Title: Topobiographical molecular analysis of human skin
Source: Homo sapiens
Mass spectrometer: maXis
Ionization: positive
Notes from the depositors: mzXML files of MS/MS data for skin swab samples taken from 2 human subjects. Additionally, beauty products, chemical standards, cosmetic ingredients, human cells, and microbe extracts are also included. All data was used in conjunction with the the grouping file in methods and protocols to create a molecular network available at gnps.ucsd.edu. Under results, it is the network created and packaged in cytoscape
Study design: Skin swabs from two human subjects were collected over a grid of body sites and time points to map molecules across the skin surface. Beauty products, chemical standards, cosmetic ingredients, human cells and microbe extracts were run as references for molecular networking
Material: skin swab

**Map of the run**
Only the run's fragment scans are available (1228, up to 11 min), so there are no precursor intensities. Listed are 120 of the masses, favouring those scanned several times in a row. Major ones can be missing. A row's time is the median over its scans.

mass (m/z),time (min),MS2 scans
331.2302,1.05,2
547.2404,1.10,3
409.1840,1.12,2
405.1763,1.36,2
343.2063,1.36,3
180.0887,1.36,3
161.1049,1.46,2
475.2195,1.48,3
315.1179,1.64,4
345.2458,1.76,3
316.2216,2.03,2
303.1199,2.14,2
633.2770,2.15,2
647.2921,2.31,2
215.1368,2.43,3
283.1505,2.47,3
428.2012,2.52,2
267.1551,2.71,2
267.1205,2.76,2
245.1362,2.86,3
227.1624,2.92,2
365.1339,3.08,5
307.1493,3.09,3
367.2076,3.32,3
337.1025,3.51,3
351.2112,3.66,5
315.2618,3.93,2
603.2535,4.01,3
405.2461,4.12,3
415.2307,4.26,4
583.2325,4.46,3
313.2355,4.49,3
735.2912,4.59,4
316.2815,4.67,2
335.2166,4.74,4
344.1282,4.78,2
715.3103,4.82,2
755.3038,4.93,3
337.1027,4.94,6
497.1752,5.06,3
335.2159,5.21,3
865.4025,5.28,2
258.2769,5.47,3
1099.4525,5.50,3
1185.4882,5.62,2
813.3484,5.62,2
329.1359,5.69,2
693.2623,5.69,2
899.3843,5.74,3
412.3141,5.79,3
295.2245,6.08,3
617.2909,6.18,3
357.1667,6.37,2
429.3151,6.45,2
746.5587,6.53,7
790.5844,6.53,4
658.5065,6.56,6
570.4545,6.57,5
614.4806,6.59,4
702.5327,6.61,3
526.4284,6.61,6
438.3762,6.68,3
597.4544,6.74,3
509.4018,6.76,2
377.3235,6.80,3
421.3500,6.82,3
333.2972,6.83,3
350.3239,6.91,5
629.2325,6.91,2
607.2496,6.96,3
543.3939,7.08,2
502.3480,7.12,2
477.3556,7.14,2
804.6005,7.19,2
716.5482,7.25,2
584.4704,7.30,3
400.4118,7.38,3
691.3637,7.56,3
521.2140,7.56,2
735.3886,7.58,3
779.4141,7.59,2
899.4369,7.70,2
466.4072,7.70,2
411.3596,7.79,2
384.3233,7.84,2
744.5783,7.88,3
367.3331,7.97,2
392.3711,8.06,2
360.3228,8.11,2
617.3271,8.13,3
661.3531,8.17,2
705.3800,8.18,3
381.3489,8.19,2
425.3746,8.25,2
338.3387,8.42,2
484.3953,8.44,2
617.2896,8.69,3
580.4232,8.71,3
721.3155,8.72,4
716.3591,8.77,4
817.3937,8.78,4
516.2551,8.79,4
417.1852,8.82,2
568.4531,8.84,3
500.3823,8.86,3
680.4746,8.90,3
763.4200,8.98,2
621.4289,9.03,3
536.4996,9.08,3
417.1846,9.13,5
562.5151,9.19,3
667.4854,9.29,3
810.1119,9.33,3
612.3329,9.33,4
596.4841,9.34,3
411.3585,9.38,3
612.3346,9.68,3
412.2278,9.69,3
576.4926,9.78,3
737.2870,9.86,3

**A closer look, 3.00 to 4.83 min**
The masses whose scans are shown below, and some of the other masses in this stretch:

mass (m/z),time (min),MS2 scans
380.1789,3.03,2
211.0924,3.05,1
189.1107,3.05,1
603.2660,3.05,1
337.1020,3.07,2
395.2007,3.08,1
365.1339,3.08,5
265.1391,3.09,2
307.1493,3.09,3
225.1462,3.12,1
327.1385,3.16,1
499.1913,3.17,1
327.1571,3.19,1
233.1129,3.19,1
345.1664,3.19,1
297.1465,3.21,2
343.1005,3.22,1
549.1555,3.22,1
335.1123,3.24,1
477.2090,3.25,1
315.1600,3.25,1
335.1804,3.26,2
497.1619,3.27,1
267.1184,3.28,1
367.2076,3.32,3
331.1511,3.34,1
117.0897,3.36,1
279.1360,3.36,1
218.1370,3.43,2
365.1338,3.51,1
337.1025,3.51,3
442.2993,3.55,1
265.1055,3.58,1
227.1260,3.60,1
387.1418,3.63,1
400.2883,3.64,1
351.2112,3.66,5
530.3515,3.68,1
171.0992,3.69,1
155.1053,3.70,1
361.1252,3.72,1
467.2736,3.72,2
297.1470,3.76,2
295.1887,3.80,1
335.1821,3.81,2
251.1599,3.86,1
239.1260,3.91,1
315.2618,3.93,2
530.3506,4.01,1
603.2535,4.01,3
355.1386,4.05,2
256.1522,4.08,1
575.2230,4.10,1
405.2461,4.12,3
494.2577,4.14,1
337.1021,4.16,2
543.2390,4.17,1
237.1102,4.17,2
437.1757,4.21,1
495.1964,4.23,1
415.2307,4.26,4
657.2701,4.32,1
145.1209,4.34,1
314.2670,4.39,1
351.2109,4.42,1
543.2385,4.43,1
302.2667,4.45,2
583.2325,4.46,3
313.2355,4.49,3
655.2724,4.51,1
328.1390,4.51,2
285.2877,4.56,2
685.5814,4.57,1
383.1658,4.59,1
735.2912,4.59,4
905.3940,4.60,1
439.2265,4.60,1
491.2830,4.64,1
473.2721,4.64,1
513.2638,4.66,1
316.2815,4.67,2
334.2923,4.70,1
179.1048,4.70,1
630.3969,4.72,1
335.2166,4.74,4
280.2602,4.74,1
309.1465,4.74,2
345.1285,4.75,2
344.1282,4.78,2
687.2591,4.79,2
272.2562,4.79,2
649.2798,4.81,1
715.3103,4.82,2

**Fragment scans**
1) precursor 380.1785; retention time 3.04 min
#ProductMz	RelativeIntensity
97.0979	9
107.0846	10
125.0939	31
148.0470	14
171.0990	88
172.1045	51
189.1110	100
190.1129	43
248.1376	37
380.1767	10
Ion C18H26N3O6+, likely [M+H]+ of C18H25N3O6; structure open.
Candidates for C18H25N3O6 [M+H]+, with the chance of each: CCCCCC(=O)Cc1cnc2ccn(C3OC(CO)C(O)C3O)c(=O)n12 (0.52) | not listed (0.48)
Fragment ions: 380.1767: C18H26N3O6+ precursor | 248.1376: C13H18N3O2+ | 189.1110: C9H17O4+ | 107.0846: C8H11+

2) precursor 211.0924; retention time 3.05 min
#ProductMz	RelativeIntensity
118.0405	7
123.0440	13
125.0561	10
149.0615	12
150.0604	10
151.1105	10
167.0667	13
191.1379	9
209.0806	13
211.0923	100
The ion is C9H16NaO4+. This ion alone may not settle the call.

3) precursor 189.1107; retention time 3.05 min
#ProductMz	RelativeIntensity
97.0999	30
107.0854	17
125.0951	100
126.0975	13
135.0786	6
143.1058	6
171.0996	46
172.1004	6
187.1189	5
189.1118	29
[M+H]+ of C9H16O4, probably Azelaic acid, O=C(O)CCCCCCCC(=O)O.
Candidates for C9H16O4 [M+H]+, with the chance of each: Azelaic acid, O=C(O)CCCCCCCC(=O)O (0.75) | not listed (0.25)
Fragment ions: 189.1118: C9H17O4+ precursor | 171.0996: C9H15O3+ (loss of H2O) | 143.1058: C8H15O2+ (loss of CH2O2) | 135.0786: C9H11O+ (loss of 3 H2O) | 125.0951: C8H13O+ (loss of CH2O2 + H2O) | 107.0854: C8H11+ | 97.0999: C7H13+ (loss of C2H4O4)

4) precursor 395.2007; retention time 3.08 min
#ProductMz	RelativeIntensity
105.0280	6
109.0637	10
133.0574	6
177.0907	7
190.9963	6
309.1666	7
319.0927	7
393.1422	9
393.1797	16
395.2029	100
Ion formula probably C19H32NaO7+. This ion alone may not settle the call.

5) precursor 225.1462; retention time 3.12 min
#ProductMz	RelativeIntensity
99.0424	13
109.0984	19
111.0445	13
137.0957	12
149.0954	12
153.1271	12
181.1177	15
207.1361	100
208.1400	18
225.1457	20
Ion C13H21O3+, likely [M+H]+ of C13H20O3; structure open. This scan alone may not settle the call.
Fragment ions: 225.1457: C13H21O3+ precursor | 207.1361: C13H19O2+ (loss of H2O) | 153.1271: C10H17O+ (loss of C3H4O2) | 149.0954: C10H13O+ (loss of C3H8O2) | 137.0957: C9H13O+ (loss of C4H8O2) | 111.0445: C6H7O2+ | 99.0424: C5H7O2+

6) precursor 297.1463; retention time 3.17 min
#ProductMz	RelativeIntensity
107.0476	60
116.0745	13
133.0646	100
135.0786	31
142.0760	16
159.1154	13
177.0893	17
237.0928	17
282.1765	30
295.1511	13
Ion formula probably C19H21O3+. This scan alone may not settle the call.
Fragment ions: 177.0893: C11H13O2+ | 159.1154: C12H15+ | 135.0786: C9H11O+ | 133.0646: C9H9O+ | 107.0476: C7H7O+

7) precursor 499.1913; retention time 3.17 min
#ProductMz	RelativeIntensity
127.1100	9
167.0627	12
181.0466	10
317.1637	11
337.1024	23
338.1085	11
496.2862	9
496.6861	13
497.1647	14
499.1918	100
Tentatively O=C(CCc1ccc(O)cc1)CC(CCc1ccc(O)cc1)OC1OC(CO)C(O)C(O)C1O or a related isomer (C25H32O9, [M+Na]+). This ion alone may not settle the call.
Fragment ions: 499.1918: C25H32NaO9+ precursor | 337.1024: C18H18NaO5+ | 127.1100: C8H15O+

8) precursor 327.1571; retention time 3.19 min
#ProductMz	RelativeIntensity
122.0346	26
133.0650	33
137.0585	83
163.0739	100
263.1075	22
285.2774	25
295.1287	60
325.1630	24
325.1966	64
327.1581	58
Ion formula probably C20H23O4+.
Candidates for C20H26O6 [M+H-2H2O]+, with the chance of each: Secoisolariciresinol, COc1cc(CC(CO)C(CO)Cc2ccc(O)c(OC)c2)ccc1O (0.25) | not listed (0.75)
Fragment ions: 327.1581: C20H23O4+ precursor | 295.1287: C19H19O3+ (loss of CH4O) | 263.1075: C18H15O2+ | 163.0739: C10H11O2+ | 137.0585: C8H9O2+ | 133.0650: C9H9O+

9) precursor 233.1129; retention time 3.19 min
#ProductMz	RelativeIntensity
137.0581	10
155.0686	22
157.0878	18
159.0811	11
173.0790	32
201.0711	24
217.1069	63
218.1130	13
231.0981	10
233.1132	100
The ion is C12H18NaO3+. This ion alone may not settle the call. Much of the strong signal is not assigned to this ion.

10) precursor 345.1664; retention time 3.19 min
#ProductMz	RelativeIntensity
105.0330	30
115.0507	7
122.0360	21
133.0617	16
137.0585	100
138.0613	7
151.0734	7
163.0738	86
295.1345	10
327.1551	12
Ion formula probably C20H25O5+. This scan alone may not settle the call.
Candidates, with the chance of each: Secoisolariciresinol, COc1cc(CC(CO)C(CO)Cc2ccc(O)c(OC)c2)ccc1O as [M+H-H2O]+ (0.20) | 3,4-Divanillyltetrahydrofuran, COc1cc(CC2COCC2Cc2ccc(O)c(OC)c2)ccc1O as [M+H]+ (0.15) | not listed (0.65)
Fragment ions: 327.1551: C20H23O4+ (loss of H2O) | 295.1345: C19H19O3+ | 163.0738: C10H11O2+ | 151.0734: C9H11O2+ | 137.0585: C8H9O2+ | 105.0330: C7H5O+

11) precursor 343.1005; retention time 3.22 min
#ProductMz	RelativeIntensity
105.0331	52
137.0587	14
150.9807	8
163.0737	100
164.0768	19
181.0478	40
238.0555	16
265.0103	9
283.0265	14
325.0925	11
Ion C15H19O9+, likely [M+H-H2O]+ of C15H20O10; structure open. This scan alone may not settle the call.
Candidates for C15H20O10 [M+H-H2O]+, with the chance of each: COc1cc(C(=O)OCC2OC(O)C(O)C(O)C2O)cc(OC)c1O (0.25) | Benzoic acid + 1O, 2MeO, O-Hex, COc1cc(C(=O)OC2OC(CO)C(O)C(O)C2O)cc(OC)c1O (0.07) | Glucosyringic acid, COc1cc(C(=O)O)cc(OC)c1OC1OC(CO)C(O)C(O)C1O (0.06) | not listed (0.62)
Fragment ions: 325.0925: C15H17O8+ (loss of H2O) | 181.0478: C9H9O4+ | 163.0737: C10H11O2+ | 137.0587: C8H9O2+ | 105.0331: C7H5O+

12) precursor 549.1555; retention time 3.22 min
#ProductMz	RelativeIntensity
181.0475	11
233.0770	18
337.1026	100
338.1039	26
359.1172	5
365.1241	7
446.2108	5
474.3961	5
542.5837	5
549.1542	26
Ion formula probably C24H30NaO13+. This ion alone may not settle the call.
Fragment ions: 549.1542: C24H30NaO13+ precursor | 359.1172: C12H23O12+ | 337.1026: C18H18NaO5+

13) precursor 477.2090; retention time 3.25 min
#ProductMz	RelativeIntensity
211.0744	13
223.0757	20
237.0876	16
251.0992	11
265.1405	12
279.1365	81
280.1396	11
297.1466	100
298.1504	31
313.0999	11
Comes out with scan 7, and together they fit one molecule, C25H32O9, as [M+Na]+ there and [M+H]+ here. That would make the ion C25H33O9+.
Fragment ions: 297.1466: C19H21O3+ | 279.1365: C19H19O2+ | 265.1405: C15H21O4+ | 237.0876: C16H13O2+ | 223.0757: C15H11O2+ | 211.0744: C14H11O2+

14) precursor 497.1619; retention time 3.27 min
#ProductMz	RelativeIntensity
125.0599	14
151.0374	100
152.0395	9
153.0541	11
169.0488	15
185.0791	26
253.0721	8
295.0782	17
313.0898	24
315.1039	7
Tentatively COc1cc(C(=O)OCC2OC(Oc3cc(OC)c(OC)c(OC)c3)C(O)C(O)C2O)ccc1O or a related isomer (C23H28O12, [M+H]+).
Candidates for C23H28O12 [M+H]+, with the chance of each: COc1cc(C(=O)OCC2OC(Oc3cc(OC)c(OC)c(OC)c3)C(O)C(O)C2O)ccc1O (0.35) | not listed (0.65)
Fragment ions: 315.1039: C14H19O8+ | 313.0898: C14H17O8+ | 295.0782: C14H15O7+ | 253.0721: C12H13O6+ | 185.0791: C9H13O4+ | 169.0488: C8H9O4+ | 153.0541: C8H9O3+ | 151.0374: C8H7O3+ | 125.0599: C7H9O2+

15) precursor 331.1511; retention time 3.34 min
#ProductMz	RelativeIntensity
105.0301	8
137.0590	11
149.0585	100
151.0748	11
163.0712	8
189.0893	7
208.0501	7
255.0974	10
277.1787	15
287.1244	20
Ion formula probably C19H23O5+. This scan alone may not settle the call.
Fragment ions: 287.1244: C17H19O4+ (loss of C2H4O) | 255.0974: C16H15O3+ (loss of C3H8O2) | 189.0893: C12H13O2+ | 151.0748: C9H11O2+ | 149.0585: C9H9O2+ | 137.0590: C8H9O2+

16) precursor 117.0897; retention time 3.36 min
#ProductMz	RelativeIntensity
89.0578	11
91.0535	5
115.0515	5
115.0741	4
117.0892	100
The ion is C6H13O2+. This scan alone may not settle the call.

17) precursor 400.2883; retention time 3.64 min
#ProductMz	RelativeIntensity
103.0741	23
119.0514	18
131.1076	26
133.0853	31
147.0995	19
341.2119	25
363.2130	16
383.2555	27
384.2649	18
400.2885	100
Ion formula probably C18H42NO8+. This scan alone may not settle the call.

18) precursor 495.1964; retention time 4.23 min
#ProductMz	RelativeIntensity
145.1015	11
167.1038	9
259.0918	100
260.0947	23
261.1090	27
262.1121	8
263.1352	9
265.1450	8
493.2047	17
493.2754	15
Ion formula probably C26H32NaO8+. This ion alone may not settle the call.
Fragment ions: 265.1450: C15H21O4+ | 259.0918: C13H16NaO4+ | 145.1015: C11H13+

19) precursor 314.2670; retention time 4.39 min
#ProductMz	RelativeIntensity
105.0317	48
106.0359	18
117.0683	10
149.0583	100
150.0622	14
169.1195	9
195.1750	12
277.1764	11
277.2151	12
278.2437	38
Ion formula probably C18H36NO3+. This scan alone may not settle the call.

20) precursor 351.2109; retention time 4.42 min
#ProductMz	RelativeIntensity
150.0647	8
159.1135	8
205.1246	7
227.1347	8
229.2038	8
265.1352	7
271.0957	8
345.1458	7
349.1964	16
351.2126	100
Ion formula probably C18H32NaO5+. This ion alone may not settle the call.

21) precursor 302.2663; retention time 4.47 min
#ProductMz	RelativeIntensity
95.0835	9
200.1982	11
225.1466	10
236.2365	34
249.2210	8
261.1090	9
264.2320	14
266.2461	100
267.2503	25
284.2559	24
Ion formula probably C17H36NO3+. This scan alone may not settle the call.
Fragment ions: 284.2559: C17H34NO2+ (loss of H2O) | 266.2461: C17H32NO+ (loss of 2 H2O) | 249.2210: C17H29O+ (loss of 2 H2O + NH3) | 236.2365: C16H30N+ | 200.1982: C12H26NO+ | 95.0835: C7H11+

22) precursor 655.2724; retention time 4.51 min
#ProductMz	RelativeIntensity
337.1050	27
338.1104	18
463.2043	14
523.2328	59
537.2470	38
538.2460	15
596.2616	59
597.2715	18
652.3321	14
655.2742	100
Ion formula probably C33H44NaO12+.
Fragment ions: 655.2742: C33H44NaO12+ precursor | 597.2715: C33H41O10+

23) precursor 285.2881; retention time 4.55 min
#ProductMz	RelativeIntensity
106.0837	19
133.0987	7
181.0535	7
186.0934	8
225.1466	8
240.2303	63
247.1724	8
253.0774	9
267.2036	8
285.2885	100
Ion formula probably C17H37N2O+. This scan alone may not settle the call.

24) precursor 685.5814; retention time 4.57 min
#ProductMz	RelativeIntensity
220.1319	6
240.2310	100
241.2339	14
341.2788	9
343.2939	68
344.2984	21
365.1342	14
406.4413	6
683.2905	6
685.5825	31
[2M+H]+ of C19H38N2O3; probably Lauramidopropyl betaine, CCCCCCCCCCCC(=O)NCCC[N+](C)(C)CC(=O)[O-] or a near isomer. This ion alone may not settle the call.
Fragment ions: 685.5825: C38H77N4O6+ precursor | 406.4413: C28H56N+ | 240.2310: C15H30NO+ | 220.1319: C13H18NO2+

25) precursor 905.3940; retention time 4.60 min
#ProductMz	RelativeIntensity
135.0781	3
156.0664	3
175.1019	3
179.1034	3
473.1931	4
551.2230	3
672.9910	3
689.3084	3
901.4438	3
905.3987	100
Ion formula probably C40H66NaO21+. This ion alone may not settle the call.

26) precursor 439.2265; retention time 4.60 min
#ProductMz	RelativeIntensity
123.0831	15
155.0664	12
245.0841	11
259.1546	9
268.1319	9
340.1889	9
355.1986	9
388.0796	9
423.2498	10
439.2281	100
Ion formula probably C21H36NaO8+. This ion alone may not settle the call.

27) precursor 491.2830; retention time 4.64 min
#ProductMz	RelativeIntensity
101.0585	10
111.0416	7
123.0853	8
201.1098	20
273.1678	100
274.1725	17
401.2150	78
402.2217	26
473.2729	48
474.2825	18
Tentatively O=C(CCCCC(=O)OCCCCOC(=O)CCCCC(=O)OCCCCO)OCCCCO (C24H42O10, [M+H]+). This scan alone may not settle the call.
Candidates for C24H42O10 [M+H]+, with the chance of each: O=C(CCCCC(=O)OCCCCOC(=O)CCCCC(=O)OCCCCO)OCCCCO (0.54) | not listed (0.46)
Fragment ions: 473.2729: C24H41O9+ (loss of H2O) | 401.2150: C20H33O8+ (loss of C4H10O2) | 273.1678: C14H25O5+ | 201.1098: C10H17O4+ | 111.0416: C6H7O2+ | 101.0585: C5H9O2+

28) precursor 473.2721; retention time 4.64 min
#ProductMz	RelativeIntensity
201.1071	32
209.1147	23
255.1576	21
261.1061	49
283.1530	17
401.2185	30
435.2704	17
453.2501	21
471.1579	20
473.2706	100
Ion formula probably C24H41O9+. This ion alone may not settle the call. Much of the strong signal is not assigned to this ion.

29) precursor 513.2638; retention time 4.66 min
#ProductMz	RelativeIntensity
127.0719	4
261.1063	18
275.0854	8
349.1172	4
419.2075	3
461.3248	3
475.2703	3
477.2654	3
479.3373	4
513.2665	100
Appears at about the same time as scan 27, and together they fit one molecule, C24H42O10, as [M+H]+ there and [M+Na]+ here. That would make the ion C24H42NaO10+.

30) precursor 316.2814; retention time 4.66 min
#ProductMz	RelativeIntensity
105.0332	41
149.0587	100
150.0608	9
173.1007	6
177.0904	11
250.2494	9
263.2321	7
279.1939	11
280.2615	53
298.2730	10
Ion formula probably C18H38NO3+. This scan alone may not settle the call.

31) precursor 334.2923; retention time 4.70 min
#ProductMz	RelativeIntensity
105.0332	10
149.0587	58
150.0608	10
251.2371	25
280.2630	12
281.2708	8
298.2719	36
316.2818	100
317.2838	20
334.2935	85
Ion formula probably C18H40NO4+. This ion alone may not settle the call.
Fragment ions: 334.2935: C18H40NO4+ precursor | 316.2818: C18H38NO3+ (loss of H2O) | 298.2719: C18H36NO2+ (loss of 2 H2O) | 280.2630: C18H34NO+ (loss of 3 H2O) | 251.2371: C17H31O+

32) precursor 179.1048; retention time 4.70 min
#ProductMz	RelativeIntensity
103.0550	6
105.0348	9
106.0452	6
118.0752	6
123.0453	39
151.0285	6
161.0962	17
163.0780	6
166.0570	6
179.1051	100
Ion formula probably C11H15O2+. This scan alone may not settle the call.

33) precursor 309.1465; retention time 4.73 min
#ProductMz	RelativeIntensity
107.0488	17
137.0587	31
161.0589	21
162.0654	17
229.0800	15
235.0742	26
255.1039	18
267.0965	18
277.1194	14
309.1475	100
Ion C20H21O3+, likely [M+H]+ of C20H20O3; structure open.
Fragment ions: 309.1475: C20H21O3+ precursor | 277.1194: C19H17O2+ (loss of CH4O) | 235.0742: C16H11O2+ (loss of C4H10O) | 161.0589: C10H9O2+ | 137.0587: C8H9O2+ | 107.0488: C7H7O+

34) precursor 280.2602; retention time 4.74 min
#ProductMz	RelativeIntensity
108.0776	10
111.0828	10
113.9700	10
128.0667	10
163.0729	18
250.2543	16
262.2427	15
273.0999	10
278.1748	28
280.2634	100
Ion formula probably C18H34NO+. This scan alone may not settle the call.

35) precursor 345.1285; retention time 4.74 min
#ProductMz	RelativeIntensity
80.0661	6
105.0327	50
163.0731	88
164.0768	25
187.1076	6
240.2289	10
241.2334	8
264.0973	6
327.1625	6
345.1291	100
Ion C17H22NaO6+, likely [M+Na]+ of C17H22O6; structure open. This ion alone may not settle the call.
Fragment ions: 345.1291: C17H22NaO6+ precursor | 187.1076: C11H16NaO+ | 105.0327: C7H5O+

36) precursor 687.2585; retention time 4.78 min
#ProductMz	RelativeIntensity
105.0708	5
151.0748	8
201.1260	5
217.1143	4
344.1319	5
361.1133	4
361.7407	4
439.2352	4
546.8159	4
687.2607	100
Ion formula probably C30H48KO15+. This ion alone may not settle the call.
Fragment ions: 687.2607: C30H48KO15+ precursor | 361.1133: C15H21O10+ | 201.1260: C14H17O+ | 151.0748: C9H11O2+ | 105.0708: C8H9+

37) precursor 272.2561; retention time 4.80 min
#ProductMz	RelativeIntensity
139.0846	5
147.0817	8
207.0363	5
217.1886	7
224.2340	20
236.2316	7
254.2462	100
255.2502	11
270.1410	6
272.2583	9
Ion formula probably C16H34NO2+.
Fragment ions: 272.2583: C16H34NO2+ precursor | 254.2462: C16H32NO+ (loss of H2O) | 224.2340: C15H30N+ (loss of CH4O2)

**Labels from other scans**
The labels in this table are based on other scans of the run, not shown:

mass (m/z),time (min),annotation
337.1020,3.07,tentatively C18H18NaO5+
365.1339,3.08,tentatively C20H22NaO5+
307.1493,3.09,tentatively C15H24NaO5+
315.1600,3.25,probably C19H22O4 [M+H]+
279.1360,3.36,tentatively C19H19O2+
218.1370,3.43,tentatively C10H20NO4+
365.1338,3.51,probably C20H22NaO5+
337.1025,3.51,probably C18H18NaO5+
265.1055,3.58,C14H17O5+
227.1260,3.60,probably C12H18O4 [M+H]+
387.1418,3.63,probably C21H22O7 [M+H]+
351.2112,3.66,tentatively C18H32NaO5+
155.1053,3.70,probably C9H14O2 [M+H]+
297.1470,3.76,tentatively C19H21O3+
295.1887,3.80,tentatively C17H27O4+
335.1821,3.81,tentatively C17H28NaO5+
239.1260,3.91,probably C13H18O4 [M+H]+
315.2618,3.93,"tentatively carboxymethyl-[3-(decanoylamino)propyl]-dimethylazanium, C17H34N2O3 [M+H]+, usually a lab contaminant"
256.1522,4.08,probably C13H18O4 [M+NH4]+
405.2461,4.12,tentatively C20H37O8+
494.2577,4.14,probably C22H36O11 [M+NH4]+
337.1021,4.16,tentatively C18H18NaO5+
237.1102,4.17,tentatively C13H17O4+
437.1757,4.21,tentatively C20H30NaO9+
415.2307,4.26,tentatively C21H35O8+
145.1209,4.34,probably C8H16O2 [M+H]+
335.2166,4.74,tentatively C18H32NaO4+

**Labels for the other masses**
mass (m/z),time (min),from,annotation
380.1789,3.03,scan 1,probably C18H25N3O6 [M+H]+
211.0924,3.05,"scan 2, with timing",probably [M+Na]+ of the molecule that gives 189.1107 (likely Azelaic acid)
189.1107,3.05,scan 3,"likely Azelaic acid, C9H16O4 [M+H]+"
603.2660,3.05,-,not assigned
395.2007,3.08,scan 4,tentatively C19H32NaO7+
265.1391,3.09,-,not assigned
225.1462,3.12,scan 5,probably C13H20O3 [M+H]+
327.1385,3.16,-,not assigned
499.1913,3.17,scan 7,"tentatively O=C(CCc1ccc(O)cc1)CC(CCc1ccc(O)cc1)OC1OC(CO)C(O)C(O)C1O or an isomer, C25H32O9 [M+Na]+"
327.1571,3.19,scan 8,tentatively C20H23O4+
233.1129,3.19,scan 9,probably C12H18NaO3+ (the spectrum may be mixed)
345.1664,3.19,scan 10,tentatively C20H25O5+
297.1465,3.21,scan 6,tentatively C19H21O3+
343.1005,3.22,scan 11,probably C15H20O10 [M+H-H2O]+
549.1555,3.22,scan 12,tentatively C24H30NaO13+
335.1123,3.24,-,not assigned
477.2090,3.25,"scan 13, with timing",probably [M+H]+ of the molecule that gives 499.1913 (C25H32O9)
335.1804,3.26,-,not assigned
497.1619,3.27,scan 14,"tentatively COc1cc(C(=O)OCC2OC(Oc3cc(OC)c(OC)c(OC)c3)C(O)C(O)C2O)ccc1O or an isomer, C23H28O12 [M+H]+"
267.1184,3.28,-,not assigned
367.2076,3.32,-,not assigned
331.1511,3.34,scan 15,tentatively C19H23O5+
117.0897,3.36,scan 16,probably C6H13O2+
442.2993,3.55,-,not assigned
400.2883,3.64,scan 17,tentatively C18H42NO8+
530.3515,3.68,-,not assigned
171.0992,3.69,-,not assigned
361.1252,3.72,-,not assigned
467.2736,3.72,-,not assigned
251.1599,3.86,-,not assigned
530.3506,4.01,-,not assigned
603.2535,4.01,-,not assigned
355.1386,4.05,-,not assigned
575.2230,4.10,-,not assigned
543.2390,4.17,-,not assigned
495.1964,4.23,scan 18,tentatively C26H32NaO8+
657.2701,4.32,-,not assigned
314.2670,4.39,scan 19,tentatively C18H36NO3+
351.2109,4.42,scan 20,tentatively C18H32NaO5+
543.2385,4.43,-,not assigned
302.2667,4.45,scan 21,tentatively C17H36NO3+
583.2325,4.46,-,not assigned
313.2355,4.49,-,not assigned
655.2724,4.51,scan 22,tentatively C33H44NaO12+
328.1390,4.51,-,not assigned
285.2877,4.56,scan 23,tentatively C17H37N2O+
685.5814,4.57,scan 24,"likely Lauramidopropyl betaine or an isomer, C19H38N2O3 [2M+H]+, usually a lab contaminant"
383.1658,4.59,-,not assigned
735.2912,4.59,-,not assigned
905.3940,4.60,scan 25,tentatively C40H66NaO21+
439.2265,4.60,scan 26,tentatively C21H36NaO8+
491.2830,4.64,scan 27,"tentatively O=C(CCCCC(=O)OCCCCOC(=O)CCCCC(=O)OCCCCO)OCCCCO, C24H42O10 [M+H]+, usually a lab contaminant"
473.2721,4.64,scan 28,tentatively C24H41O9+ (the spectrum may be mixed)
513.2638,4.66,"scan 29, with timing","probably [M+Na]+ of the molecule that gives 491.2830 (C24H42O10), usually a lab contaminant"
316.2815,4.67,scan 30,tentatively C18H38NO3+
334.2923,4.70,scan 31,tentatively C18H40NO4+
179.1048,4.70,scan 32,tentatively C11H15O2+
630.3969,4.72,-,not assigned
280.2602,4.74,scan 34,tentatively C18H34NO+
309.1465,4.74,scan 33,probably C20H20O3 [M+H]+
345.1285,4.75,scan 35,probably C17H22O6 [M+Na]+
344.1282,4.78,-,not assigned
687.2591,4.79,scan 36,tentatively C30H48KO15+
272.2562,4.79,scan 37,tentatively C16H34NO2+
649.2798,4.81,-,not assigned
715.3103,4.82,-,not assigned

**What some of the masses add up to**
- At 3.05 min, 2 masses probably come from one molecule, likely Azelaic acid (C9H16O4): 189.1107 [M+H]+ and 211.0924 [M+Na]+.
- At 3.17 min, 2 masses probably come from one molecule, tentatively O=C(CCc1ccc(O)cc1)CC(CCc1ccc(O)cc1)OC1OC(CO)C(O)C(O)C1O or an isomer (C25H32O9): 499.1913 [M+Na]+ and 477.2090 [M+H]+.
- At 4.64 min, 2 masses probably come from one molecule, tentatively O=C(CCCCC(=O)OCCCCOC(=O)CCCCC(=O)OCCCCO)OCCCCO (C24H42O10), usually a lab contaminant: 491.2830 [M+H]+ and 513.2638 [M+Na]+.